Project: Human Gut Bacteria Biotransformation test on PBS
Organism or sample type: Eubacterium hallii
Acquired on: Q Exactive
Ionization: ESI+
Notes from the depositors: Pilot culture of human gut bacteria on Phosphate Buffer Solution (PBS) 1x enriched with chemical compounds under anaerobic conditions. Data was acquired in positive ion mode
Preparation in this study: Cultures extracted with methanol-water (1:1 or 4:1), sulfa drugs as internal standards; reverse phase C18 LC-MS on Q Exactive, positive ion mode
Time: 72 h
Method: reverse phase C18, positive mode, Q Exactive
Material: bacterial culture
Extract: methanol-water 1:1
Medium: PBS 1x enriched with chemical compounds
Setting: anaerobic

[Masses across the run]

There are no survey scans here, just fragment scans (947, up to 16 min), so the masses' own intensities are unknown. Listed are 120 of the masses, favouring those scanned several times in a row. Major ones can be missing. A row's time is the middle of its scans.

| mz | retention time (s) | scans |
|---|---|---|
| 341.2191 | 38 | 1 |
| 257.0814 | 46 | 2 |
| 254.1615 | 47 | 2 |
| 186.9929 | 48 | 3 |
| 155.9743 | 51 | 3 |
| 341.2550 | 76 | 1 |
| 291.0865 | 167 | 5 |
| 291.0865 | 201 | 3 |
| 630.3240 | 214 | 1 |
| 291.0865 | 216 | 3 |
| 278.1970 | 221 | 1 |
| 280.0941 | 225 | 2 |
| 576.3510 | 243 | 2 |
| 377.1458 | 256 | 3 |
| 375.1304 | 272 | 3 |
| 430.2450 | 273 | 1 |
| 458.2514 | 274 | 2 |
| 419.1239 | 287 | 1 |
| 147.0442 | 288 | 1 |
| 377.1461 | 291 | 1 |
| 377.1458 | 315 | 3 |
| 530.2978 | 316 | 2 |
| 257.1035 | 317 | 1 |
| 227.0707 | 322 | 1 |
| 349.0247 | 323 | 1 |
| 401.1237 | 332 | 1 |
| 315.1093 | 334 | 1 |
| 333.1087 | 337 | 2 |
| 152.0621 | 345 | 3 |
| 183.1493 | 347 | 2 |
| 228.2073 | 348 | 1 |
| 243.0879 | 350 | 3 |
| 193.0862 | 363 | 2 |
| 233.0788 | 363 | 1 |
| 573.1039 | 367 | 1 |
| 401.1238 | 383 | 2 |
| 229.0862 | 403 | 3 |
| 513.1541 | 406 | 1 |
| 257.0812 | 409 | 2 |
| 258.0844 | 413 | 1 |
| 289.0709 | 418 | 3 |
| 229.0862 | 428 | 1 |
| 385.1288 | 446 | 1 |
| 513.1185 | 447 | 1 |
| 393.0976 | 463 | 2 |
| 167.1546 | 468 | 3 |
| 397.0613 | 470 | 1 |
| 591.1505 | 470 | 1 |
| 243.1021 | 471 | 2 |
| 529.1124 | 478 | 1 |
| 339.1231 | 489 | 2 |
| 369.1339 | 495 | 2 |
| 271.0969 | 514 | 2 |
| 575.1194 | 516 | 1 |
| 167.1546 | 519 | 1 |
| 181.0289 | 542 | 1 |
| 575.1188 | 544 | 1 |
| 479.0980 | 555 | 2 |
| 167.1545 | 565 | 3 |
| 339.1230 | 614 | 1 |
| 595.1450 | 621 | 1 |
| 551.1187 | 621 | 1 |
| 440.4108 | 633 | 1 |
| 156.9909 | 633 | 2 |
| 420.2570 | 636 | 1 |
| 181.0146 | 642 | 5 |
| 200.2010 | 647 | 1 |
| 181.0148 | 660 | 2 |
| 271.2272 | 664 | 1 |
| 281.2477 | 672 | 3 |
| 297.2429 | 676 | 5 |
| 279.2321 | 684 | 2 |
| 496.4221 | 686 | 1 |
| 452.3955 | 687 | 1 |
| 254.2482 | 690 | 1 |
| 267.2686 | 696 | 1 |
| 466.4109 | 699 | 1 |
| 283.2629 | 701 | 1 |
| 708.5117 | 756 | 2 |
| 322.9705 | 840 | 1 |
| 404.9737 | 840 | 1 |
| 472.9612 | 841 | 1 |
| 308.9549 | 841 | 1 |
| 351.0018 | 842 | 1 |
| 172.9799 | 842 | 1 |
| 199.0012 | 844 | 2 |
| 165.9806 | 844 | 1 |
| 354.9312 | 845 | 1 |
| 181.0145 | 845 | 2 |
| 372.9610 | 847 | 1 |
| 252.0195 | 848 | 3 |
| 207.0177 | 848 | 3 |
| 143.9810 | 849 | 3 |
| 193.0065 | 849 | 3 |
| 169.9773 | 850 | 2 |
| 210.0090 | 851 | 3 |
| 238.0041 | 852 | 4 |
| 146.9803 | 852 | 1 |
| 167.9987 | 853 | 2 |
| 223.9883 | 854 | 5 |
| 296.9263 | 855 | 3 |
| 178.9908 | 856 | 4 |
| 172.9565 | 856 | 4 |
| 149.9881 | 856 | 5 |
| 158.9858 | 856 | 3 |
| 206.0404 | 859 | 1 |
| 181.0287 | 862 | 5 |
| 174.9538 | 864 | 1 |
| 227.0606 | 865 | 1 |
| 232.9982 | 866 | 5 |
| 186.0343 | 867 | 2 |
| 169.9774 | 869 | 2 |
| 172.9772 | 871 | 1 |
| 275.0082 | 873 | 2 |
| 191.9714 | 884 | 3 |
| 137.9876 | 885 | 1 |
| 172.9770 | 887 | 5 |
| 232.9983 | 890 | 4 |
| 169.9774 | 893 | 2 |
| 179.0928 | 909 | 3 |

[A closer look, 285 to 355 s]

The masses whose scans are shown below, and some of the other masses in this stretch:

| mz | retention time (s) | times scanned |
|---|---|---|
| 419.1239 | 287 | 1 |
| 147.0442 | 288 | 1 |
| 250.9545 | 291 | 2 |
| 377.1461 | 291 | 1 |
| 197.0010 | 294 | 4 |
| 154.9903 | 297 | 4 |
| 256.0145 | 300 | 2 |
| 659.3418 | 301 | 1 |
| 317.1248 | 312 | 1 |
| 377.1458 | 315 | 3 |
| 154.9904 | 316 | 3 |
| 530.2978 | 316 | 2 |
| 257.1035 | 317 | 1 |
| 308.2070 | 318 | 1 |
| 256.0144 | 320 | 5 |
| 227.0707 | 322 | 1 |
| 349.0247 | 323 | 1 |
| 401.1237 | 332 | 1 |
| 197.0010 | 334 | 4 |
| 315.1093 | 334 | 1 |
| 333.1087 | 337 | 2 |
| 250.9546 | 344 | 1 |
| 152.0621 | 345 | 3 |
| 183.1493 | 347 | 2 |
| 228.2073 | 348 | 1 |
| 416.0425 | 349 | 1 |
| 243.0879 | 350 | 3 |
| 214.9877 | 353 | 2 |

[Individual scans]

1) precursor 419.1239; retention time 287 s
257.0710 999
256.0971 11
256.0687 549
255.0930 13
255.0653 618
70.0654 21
Mass differences fit C6H10O5 to 257.0710. Tentative formulas, best first: C23H19N2O6+, score 0.64; C15H23N4O8S+, score 0.18. Top candidate: [M+H]+ of C23H18N2O6. Under C23H19N2O6+: fragment formulas: 257.0710 C17H9N2O+, 255.0653 C15H11O4+.

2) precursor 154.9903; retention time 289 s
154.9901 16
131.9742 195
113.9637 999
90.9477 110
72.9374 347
Likely inorganic or metal-containing ion.

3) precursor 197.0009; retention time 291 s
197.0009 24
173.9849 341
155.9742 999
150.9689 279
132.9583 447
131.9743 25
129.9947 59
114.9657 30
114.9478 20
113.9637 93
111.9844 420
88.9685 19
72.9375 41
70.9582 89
Likely inorganic or metal-containing ion.

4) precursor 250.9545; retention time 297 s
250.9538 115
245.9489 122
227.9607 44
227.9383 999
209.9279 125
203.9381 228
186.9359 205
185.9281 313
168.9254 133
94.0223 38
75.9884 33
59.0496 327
Likely inorganic or metal-containing ion.

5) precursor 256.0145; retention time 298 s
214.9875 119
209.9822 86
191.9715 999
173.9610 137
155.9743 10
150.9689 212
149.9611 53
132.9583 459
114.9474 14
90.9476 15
Likely inorganic or metal-containing ion.

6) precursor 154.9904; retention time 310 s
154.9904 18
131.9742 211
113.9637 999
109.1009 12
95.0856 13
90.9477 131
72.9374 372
Likely inorganic or metal-containing ion.

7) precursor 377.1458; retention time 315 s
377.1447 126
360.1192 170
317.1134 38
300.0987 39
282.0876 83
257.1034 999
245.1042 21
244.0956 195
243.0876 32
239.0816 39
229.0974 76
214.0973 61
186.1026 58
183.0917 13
Likely Riboflavin, Cc1cc2nc3c(=O)[nH]c(=O)nc-3n(CC(O)C(O)C(O)CO)c2cc1C (C17H20N4O6, [M+H]+).
Possible structures for C17H20N4O6 [M+H]+ (probability):
  Riboflavin, Cc1cc2nc3c(=O)[nH]c(=O)nc-3n(CC(O)C(O)C(O)CO)c2cc1C (0.81)
  not listed (0.19)
Assigned peaks:
  377.1447 C17H21N4O6+ precursor
  360.1192 C17H18N3O6+ loss of NH3
  282.0876 C15H12N3O3+
  257.1034 C13H13N4O2+ (*Cn1c2nc(=O)[nH]c(=O)c-2nc2cc(C)c(C)cc21)
  244.0956 C12H12N4O2+•
  229.0974 C13H13N2O2+ loss of C4H8N2O4
  214.0973 C12H12N3O+ loss of C5H9NO5
  186.1026 C11H12N3+ loss of C6H9NO6

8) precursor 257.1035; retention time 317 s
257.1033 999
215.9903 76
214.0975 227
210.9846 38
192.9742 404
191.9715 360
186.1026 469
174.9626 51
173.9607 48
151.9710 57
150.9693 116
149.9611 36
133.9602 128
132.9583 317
Likely Lumiflavin, Cc1cc2nc3c(O)nc(=O)nc-3n(C)c2cc1C (C13H12N4O2, [M+H]+).

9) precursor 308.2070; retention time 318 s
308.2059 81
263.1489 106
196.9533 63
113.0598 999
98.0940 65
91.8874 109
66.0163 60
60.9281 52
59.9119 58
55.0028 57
Composition C14H30NO6+; not identified further. This scan alone may not settle the call.
Assigned peaks:
  308.2059 C14H30NO6+ precursor
  263.1489 C12H23O6+ loss of C2H7N
  113.0598 C6H9O2+

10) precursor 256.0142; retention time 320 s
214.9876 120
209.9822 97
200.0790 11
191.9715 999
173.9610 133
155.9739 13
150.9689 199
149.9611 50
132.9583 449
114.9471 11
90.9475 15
Likely inorganic or metal-containing ion.

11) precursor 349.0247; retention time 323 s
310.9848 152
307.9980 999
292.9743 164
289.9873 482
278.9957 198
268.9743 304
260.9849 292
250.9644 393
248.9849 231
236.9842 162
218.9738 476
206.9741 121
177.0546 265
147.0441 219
Likely metal adduct ion.

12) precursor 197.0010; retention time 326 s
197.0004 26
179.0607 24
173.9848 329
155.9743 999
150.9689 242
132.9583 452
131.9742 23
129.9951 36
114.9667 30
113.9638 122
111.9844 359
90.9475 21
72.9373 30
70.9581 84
Likely inorganic or metal-containing ion.

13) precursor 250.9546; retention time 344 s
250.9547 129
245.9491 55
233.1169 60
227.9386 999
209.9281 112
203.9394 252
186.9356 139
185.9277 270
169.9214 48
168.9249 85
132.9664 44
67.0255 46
Likely inorganic or metal-containing ion.

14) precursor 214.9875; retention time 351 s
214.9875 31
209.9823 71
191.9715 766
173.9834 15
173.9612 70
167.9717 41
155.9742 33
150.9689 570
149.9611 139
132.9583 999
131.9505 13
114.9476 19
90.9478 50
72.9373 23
Likely inorganic or metal-containing ion.

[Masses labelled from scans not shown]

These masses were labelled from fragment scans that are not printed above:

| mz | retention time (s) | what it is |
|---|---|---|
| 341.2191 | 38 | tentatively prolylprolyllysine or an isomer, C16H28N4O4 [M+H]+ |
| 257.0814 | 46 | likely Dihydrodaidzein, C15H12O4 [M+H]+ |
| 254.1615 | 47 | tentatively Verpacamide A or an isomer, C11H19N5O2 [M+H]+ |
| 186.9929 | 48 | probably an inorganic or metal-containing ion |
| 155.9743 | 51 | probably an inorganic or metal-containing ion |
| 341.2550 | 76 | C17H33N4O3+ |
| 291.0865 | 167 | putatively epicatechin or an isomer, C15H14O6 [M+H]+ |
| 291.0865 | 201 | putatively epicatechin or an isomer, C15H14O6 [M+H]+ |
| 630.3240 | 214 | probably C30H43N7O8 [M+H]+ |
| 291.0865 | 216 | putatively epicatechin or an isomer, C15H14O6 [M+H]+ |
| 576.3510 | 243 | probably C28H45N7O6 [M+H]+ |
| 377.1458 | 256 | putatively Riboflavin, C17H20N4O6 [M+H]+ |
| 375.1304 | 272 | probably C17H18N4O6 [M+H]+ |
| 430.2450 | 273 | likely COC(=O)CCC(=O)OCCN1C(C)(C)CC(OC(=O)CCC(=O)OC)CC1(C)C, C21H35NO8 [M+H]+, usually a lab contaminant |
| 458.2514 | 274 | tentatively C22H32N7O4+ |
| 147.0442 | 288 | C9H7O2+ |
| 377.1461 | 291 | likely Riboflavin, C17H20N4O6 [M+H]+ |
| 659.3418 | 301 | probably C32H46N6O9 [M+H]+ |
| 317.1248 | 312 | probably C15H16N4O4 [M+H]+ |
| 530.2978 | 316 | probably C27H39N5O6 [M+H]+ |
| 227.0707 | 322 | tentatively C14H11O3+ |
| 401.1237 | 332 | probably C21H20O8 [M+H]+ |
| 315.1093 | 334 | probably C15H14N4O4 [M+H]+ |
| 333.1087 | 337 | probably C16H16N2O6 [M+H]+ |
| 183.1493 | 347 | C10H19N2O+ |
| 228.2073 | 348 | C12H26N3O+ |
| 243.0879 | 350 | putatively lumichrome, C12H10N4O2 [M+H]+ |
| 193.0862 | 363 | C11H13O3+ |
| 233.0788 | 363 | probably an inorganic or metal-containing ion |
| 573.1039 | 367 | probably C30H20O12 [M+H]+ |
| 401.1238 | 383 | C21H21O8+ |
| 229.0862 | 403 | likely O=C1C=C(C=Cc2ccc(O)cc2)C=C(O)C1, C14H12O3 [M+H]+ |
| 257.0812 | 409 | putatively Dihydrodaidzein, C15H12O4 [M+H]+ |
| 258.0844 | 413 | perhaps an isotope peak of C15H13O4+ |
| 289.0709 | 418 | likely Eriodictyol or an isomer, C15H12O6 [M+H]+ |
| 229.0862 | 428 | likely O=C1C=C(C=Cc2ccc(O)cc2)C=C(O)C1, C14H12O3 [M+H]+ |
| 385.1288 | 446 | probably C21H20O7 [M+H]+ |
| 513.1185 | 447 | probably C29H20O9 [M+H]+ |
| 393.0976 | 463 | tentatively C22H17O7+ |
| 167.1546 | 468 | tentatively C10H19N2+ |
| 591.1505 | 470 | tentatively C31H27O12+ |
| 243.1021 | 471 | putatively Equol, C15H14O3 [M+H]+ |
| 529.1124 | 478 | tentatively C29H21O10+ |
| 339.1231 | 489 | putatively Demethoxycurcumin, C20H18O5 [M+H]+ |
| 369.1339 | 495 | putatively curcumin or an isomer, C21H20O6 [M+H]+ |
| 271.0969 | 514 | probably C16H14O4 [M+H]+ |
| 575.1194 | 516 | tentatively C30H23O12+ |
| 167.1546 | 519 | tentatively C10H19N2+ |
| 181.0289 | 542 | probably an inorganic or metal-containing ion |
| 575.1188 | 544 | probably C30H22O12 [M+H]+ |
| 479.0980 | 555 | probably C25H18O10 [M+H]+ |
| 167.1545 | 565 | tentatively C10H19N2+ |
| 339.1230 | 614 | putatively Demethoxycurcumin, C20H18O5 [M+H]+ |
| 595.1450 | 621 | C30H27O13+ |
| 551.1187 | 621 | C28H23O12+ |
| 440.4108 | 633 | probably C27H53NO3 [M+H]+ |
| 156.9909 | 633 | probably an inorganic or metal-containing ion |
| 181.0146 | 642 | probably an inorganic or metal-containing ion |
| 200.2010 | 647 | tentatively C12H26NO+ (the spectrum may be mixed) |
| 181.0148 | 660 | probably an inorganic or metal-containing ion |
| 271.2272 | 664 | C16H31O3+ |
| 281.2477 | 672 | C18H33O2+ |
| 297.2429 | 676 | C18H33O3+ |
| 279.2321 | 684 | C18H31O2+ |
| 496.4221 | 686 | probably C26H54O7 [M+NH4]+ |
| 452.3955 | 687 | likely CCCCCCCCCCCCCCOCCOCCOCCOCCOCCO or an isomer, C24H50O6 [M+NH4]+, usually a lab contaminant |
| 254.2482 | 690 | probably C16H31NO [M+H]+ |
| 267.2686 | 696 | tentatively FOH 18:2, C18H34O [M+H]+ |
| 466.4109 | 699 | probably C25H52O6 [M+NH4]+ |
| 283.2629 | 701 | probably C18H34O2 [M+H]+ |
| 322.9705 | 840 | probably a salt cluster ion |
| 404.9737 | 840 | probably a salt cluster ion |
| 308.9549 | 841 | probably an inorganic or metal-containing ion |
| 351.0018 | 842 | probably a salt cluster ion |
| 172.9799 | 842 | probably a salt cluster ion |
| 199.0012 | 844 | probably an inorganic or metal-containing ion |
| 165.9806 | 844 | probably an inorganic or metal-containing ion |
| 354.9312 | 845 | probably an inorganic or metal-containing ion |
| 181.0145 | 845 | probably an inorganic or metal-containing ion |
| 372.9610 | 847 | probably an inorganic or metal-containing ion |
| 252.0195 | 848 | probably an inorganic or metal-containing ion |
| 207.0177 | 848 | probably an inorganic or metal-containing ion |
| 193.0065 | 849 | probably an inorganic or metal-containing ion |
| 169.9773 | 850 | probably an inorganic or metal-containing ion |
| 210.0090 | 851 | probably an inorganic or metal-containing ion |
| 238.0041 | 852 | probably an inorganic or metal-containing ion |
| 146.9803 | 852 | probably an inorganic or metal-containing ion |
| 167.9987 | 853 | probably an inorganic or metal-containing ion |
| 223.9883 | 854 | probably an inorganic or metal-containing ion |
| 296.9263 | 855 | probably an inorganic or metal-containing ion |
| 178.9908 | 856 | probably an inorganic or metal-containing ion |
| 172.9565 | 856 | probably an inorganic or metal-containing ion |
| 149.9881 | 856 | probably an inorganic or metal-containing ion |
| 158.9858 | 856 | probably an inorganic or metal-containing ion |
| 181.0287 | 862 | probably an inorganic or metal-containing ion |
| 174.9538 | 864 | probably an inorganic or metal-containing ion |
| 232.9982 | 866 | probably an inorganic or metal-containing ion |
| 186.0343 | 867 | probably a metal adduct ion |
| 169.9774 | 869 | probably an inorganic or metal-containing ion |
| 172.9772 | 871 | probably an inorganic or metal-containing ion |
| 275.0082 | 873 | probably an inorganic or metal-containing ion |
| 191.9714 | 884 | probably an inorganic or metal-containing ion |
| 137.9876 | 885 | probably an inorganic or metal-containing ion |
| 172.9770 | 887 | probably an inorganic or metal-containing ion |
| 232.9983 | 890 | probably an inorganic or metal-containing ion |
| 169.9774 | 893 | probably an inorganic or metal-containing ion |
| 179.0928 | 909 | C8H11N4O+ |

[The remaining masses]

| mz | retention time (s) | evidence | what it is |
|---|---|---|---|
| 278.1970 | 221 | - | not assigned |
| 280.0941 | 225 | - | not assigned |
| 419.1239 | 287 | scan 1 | not assigned |
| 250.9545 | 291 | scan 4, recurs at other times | probably an inorganic or metal-containing ion (perhaps background, or a peak's tail) |
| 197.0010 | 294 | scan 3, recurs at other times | probably an inorganic or metal-containing ion (perhaps background, or a peak's tail) |
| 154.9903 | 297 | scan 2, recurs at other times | probably an inorganic or metal-containing ion (perhaps background, or a peak's tail) |
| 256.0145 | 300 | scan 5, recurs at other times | probably an inorganic or metal-containing ion (perhaps background, or a peak's tail) |
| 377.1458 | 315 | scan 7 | likely Riboflavin, C17H20N4O6 [M+H]+ |
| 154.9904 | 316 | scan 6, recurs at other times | probably an inorganic or metal-containing ion (perhaps background, or a peak's tail) |
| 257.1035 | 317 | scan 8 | likely Lumiflavin, C13H12N4O2 [M+H]+ |
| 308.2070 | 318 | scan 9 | probably C14H30NO6+ |
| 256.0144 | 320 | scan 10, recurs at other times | probably an inorganic or metal-containing ion (perhaps background, or a peak's tail) |
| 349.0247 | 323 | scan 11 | probably a metal adduct ion |
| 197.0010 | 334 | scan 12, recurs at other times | probably an inorganic or metal-containing ion (perhaps background, or a peak's tail) |
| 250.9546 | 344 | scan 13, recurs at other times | probably an inorganic or metal-containing ion (perhaps background, or a peak's tail) |
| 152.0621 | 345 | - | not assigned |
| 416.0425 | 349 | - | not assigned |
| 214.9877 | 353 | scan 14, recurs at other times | probably an inorganic or metal-containing ion (perhaps background, or a peak's tail) |
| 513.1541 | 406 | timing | probably [2M+H]+ of the molecule that gives 257.0812 (putatively Dihydrodaidzein) |
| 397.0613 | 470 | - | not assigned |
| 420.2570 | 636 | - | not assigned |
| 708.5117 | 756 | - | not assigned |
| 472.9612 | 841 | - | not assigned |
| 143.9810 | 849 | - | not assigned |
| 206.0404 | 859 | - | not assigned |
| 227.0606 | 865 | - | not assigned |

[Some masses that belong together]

- At 409 s, 2 masses probably come from one molecule, putatively Dihydrodaidzein (C15H12O4): 257.0812 [M+H]+ and 513.1541 [2M+H]+.